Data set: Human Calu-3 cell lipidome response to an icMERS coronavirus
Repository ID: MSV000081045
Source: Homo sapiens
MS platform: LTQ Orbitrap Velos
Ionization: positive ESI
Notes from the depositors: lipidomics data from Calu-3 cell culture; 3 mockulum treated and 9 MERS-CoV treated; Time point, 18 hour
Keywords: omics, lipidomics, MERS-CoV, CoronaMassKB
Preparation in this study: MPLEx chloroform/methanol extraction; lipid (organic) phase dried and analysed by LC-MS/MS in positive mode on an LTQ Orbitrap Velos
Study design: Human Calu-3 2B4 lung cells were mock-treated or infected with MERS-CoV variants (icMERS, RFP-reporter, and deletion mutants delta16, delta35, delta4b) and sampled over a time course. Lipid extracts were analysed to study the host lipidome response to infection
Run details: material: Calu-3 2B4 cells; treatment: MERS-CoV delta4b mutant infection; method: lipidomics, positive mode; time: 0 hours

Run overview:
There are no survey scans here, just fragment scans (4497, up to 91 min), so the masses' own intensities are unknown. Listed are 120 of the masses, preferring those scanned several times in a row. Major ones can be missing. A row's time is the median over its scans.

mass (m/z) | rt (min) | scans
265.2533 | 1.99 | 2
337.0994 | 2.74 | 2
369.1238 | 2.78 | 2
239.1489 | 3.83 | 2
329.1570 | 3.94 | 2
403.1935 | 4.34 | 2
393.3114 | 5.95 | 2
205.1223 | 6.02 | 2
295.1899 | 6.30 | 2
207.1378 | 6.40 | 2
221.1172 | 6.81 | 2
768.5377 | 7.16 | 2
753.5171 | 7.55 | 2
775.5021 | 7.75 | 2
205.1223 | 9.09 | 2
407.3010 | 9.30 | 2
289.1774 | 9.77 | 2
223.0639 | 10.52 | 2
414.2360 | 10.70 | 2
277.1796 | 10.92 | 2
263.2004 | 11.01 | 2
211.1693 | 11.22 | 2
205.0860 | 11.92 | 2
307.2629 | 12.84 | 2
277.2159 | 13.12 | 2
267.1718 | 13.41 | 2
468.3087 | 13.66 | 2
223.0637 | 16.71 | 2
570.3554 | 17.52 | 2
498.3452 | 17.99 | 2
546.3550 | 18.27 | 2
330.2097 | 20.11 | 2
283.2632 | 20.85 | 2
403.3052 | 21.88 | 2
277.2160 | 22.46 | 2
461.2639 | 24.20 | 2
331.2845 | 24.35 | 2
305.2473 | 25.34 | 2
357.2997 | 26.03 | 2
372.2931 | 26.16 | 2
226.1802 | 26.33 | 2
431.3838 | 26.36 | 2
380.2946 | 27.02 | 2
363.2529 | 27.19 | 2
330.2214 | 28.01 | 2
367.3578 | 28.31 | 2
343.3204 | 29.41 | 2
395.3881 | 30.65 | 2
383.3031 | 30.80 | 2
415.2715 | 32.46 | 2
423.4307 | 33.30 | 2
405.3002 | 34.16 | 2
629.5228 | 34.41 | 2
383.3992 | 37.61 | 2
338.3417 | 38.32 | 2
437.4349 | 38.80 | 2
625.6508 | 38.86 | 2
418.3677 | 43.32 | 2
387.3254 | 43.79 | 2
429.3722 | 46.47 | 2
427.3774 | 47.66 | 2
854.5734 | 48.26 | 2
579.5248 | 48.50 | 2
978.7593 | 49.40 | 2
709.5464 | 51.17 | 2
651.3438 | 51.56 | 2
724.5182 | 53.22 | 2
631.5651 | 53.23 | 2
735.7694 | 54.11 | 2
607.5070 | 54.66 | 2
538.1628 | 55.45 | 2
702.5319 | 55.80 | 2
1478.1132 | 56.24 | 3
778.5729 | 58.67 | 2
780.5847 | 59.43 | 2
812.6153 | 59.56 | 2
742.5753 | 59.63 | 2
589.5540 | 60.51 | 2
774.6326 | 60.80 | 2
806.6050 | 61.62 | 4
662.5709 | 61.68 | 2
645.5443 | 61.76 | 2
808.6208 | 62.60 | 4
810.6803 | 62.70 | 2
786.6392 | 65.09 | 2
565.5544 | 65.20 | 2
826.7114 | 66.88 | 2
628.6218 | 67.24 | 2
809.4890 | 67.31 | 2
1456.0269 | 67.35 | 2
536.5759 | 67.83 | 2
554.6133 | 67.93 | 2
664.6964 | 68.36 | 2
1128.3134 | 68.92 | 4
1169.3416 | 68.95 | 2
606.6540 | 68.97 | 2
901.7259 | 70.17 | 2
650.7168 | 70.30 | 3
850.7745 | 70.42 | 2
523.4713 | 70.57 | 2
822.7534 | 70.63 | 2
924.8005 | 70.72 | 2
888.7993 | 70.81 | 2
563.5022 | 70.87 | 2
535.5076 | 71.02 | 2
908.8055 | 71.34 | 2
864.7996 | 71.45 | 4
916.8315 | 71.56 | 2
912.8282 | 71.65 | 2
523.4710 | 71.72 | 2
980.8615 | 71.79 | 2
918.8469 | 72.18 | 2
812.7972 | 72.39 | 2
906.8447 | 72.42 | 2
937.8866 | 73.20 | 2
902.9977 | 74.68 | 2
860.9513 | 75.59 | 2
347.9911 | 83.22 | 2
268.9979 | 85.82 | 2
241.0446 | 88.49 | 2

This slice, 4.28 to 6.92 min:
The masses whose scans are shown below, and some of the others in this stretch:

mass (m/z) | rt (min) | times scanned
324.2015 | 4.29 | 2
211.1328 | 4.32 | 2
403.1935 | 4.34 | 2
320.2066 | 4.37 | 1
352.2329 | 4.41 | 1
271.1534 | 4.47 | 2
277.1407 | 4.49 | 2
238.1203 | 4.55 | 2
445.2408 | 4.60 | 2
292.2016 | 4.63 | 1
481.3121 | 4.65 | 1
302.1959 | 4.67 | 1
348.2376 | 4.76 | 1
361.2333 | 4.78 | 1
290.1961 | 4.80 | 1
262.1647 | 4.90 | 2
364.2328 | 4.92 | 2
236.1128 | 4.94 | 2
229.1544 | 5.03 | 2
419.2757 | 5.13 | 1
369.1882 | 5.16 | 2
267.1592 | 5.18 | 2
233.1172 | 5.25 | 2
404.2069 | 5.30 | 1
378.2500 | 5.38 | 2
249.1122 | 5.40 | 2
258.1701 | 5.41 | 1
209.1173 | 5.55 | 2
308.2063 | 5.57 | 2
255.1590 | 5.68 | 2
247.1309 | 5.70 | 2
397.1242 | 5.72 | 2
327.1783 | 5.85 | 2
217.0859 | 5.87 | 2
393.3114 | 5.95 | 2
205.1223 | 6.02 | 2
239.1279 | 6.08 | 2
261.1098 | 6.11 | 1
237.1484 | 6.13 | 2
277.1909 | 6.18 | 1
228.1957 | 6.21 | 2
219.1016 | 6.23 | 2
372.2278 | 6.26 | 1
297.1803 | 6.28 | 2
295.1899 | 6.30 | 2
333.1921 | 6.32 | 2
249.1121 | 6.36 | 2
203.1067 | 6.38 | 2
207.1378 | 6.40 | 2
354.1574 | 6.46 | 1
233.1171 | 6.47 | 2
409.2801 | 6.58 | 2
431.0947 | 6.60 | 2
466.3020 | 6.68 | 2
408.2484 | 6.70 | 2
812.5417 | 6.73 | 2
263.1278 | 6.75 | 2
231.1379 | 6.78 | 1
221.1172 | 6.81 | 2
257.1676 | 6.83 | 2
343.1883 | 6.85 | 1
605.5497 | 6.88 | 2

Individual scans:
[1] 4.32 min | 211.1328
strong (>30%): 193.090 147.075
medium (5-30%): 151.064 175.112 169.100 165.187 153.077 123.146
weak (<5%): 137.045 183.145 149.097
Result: The ion is C12H19O3+. A better scan would help confirm this. Much of the strong signal is not assigned to this ion.

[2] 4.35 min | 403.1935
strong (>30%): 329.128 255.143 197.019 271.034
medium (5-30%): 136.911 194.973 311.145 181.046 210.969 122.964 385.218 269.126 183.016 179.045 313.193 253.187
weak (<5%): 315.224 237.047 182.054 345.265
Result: Ion formula probably C17H32NaO9+. A better scan would help confirm this. Much of the strong signal is not assigned to this ion.

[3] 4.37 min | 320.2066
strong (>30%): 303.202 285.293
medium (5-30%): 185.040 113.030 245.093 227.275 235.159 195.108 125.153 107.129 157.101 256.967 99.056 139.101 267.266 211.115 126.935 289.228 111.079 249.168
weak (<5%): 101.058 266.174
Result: Ion formula probably C15H30NO6+. A better scan would help confirm this. Much of the strong signal is not assigned to this ion.

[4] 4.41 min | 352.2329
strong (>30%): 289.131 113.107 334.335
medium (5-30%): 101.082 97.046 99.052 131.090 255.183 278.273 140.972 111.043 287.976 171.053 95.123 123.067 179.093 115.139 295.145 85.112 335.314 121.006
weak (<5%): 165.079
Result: The ion is C16H34NO7+. A better scan would help confirm this. Much of the strong signal is not assigned to this ion.

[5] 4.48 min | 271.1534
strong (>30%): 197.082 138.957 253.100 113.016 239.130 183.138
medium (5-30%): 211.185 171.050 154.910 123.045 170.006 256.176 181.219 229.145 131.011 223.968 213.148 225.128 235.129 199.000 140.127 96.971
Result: Ion formula probably C14H23O5+. Much of the strong signal is not assigned to this ion.

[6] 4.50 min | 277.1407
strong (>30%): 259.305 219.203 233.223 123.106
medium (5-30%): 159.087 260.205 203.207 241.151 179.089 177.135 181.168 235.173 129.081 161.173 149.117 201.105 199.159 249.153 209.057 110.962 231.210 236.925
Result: Ion formula probably C14H22NaO4+. A better scan would help confirm this. Much of the strong signal is not assigned to this ion.

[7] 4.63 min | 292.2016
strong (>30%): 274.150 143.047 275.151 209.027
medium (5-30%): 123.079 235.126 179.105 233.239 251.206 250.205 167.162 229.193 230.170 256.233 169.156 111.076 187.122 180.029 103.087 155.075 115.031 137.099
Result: Ion formula probably C16H26N3O2+. A better scan would help confirm this.

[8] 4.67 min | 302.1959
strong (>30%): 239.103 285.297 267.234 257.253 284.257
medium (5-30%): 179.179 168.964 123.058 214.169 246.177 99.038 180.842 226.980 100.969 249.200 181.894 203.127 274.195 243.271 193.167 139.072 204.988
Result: Ion formula probably C15H28NO5+. Much of the strong signal is not assigned to this ion.

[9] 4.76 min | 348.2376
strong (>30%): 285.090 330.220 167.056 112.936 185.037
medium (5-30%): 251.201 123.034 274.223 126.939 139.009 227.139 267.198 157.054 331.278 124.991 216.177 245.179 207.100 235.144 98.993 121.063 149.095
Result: The ion is C17H34NO6+. A better scan would help confirm this. Much of the strong signal is not assigned to this ion.

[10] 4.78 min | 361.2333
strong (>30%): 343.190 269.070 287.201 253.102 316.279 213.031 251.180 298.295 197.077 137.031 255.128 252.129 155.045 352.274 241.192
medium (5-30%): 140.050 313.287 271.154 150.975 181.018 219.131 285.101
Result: Small ions: 155.045 C6H7N2O3+, 140.050 C10H6N+. No formula scored well. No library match.

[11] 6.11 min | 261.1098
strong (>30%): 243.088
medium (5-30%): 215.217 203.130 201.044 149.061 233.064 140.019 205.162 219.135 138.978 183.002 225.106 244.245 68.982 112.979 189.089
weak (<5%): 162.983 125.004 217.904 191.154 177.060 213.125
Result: Ion formula probably C13H18NaO4+. Another ion of the same compound would help confirm this. Much of the strong signal is not assigned to this ion.

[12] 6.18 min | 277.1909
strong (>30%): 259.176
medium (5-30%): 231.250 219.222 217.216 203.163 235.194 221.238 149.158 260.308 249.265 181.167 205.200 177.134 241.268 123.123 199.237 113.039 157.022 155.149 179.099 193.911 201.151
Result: Ion formula probably C16H25N2O2+. Much of the strong signal is not assigned to this ion.

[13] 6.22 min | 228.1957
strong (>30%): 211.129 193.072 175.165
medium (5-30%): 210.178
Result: The ion is C13H26NO2+. A better scan would help confirm this. Much of the strong signal is not assigned to this ion.

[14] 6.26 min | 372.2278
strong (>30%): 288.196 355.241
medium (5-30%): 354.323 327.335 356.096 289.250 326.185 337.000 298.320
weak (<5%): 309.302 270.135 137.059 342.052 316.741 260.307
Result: Ion formula probably C21H30N3O3+.

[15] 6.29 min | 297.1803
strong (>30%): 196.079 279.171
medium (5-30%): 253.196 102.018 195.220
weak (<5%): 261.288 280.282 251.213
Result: The ion is C15H25N2O4+. A better scan would help confirm this. Much of the strong signal is not assigned to this ion.

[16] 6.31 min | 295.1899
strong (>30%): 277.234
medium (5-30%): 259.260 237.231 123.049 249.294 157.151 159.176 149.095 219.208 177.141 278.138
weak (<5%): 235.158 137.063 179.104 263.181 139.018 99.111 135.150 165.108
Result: The ion is C17H27O4+. A better scan would help confirm this. Much of the strong signal is not assigned to this ion.

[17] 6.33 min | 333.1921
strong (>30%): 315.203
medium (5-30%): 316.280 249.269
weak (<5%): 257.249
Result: The ion is C17H25N4O3+. A better scan would help confirm this. Much of the strong signal is not assigned to this ion.

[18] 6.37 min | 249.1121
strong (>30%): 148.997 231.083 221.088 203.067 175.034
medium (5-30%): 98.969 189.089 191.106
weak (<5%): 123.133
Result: The ion is C14H17O4+. A better scan would help confirm this. Much of the strong signal is not assigned to this ion.

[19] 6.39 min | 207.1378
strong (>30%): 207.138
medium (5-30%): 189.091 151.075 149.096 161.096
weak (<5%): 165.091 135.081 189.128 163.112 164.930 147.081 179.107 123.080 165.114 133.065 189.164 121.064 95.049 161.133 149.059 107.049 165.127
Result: Likely formula C13H18O2 ([M+H]+, ion C13H19O2+). Confidence 0.73.
Peak formulas, by exact mass: 207.138 = precursor | 189.128 = C13H17O+ | 179.107 = C11H15O2+ | 165.127 = C11H17O+ | 165.091 = C10H13O2+ | 163.112 = C11H15O+ | 161.133 = C12H17+ | 161.096 = C11H13O+ | 151.075 = C9H11O2+ | 149.096 = C10H13O+ | 149.059 = C9H9O2+ | 147.081 = C10H11O+ | 135.081 = C9H11O+ | 133.065 = C9H9O+ | 123.080 = C8H11O+ | 121.064 = C8H9O+ | 107.049 = C7H7O+ | 95.049 = C6H7O+

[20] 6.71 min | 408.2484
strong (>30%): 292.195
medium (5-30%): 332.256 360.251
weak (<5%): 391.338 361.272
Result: Formula candidates: C21H34N3O5+ 0.50. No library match.

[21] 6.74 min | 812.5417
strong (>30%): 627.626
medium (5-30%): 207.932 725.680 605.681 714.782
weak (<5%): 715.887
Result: Ion formula probably C44H79NO10P+. A better scan would help confirm this. Much of the strong signal is not assigned to this ion.

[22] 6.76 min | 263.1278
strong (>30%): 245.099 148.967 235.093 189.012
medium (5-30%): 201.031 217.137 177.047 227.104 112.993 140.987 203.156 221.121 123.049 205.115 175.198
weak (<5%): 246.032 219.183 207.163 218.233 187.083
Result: The ion is C15H19O4+. A better scan would help confirm this. Much of the strong signal is not assigned to this ion.

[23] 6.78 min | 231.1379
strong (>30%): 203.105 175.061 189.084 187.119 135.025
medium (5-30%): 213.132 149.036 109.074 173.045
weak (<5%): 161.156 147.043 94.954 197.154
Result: The ion is C15H19O2+. A better scan would help confirm this. Much of the strong signal is not assigned to this ion.

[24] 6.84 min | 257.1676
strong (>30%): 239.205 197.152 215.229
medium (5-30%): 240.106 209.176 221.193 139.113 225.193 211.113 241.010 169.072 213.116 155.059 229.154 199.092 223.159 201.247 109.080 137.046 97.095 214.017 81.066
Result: No formula scored well. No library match.

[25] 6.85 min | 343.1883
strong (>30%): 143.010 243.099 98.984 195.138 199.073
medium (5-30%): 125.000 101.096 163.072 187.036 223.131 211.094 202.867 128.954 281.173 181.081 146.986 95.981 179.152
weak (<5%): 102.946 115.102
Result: Tentatively bis(2-butoxyethyl) 2-hydroxyethyl phosphate, CCCCOCCOP(=O)(OCCO)OCCOCCCC (C14H31O7P, [M+H]+). Confidence 0.59. Likely class: Organic phosphoric acids and derivatives.
Peak formulas, by exact mass: 243.099 = C8H20O6P+ | 199.073 = C6H16O5P+ | 195.138 = C12H19O2+ | 187.036 = C4H12O6P+ | 143.010 = C2H8O5P+ | 125.000 = C2H6O4P+ | 101.096 = C6H13O+ | 98.984 = H4O4P+
Possible structures for C14H31O7P [M+H]+ (probability): bis(2-butoxyethyl) 2-hydroxyethyl phosphate, CCCCOCCOP(=O)(OCCO)OCCOCCCC, p=0.59 | CCCCOCCOCCOP(=O)(O)OCCOCCCC (in silico), p=0.05 | other, p=0.36

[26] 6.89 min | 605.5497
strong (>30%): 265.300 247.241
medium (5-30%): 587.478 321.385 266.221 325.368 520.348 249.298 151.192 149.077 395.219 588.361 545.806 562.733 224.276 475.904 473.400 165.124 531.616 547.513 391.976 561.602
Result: Ion formula probably C39H73O4+.

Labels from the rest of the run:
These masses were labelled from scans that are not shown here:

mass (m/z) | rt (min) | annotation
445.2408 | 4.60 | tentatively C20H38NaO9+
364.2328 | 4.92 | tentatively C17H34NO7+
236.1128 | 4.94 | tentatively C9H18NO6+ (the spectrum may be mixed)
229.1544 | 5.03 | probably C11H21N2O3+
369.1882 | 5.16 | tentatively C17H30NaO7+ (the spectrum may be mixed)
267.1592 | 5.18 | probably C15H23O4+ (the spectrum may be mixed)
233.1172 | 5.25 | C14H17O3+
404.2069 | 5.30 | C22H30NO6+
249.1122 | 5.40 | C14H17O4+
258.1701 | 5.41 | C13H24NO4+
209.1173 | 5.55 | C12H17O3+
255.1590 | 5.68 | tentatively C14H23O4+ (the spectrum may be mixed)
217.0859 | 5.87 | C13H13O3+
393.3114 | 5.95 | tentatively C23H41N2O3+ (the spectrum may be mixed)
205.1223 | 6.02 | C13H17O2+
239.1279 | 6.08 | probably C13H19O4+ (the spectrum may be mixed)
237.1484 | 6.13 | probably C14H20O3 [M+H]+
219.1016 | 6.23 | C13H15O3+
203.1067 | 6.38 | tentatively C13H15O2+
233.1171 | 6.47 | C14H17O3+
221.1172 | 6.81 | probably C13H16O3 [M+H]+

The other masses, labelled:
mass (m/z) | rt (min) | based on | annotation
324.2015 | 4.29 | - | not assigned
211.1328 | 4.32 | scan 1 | probably C12H19O3+ (the spectrum may be mixed)
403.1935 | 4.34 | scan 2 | tentatively C17H32NaO9+ (the spectrum may be mixed)
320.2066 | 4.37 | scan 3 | tentatively C15H30NO6+ (the spectrum may be mixed)
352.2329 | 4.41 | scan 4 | probably C16H34NO7+ (the spectrum may be mixed)
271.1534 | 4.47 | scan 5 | tentatively C14H23O5+ (the spectrum may be mixed)
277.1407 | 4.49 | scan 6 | tentatively C14H22NaO4+ (the spectrum may be mixed)
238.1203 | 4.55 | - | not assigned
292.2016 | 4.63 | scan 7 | tentatively C16H26N3O2+
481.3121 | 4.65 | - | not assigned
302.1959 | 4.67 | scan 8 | tentatively C15H28NO5+ (the spectrum may be mixed)
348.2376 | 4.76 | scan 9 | probably C17H34NO6+ (the spectrum may be mixed)
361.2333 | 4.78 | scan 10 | not assigned
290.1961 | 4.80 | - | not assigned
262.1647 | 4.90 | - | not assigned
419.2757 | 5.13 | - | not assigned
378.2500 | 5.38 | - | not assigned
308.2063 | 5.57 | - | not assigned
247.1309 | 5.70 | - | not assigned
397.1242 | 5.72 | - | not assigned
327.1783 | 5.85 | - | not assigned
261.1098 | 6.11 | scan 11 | tentatively C13H18NaO4+ (the spectrum may be mixed)
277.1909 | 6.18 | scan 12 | tentatively C16H25N2O2+ (the spectrum may be mixed)
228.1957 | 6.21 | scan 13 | probably C13H26NO2+ (the spectrum may be mixed)
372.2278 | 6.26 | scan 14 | tentatively C21H30N3O3+
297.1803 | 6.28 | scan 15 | probably C15H25N2O4+ (the spectrum may be mixed)
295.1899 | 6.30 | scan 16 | probably C17H27O4+ (the spectrum may be mixed)
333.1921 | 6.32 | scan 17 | probably C17H25N4O3+ (the spectrum may be mixed)
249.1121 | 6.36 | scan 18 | probably C14H17O4+ (the spectrum may be mixed)
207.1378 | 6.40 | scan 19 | probably C13H18O2 [M+H]+
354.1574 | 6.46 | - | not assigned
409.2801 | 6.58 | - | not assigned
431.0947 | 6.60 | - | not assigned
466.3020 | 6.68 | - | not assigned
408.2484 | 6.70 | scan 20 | not assigned
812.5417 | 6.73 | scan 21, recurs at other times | tentatively C44H79NO10P+ (the spectrum may be mixed) (perhaps background, or a peak's tail)
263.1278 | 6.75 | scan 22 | probably C15H19O4+ (the spectrum may be mixed)
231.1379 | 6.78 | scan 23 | probably C15H19O2+ (the spectrum may be mixed)
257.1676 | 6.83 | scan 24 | not assigned
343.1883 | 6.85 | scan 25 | tentatively bis(2-butoxyethyl) 2-hydroxyethyl phosphate, C14H31O7P [M+H]+, usually a lab contaminant
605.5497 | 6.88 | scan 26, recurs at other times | tentatively C39H73O4+ (perhaps background, or a peak's tail)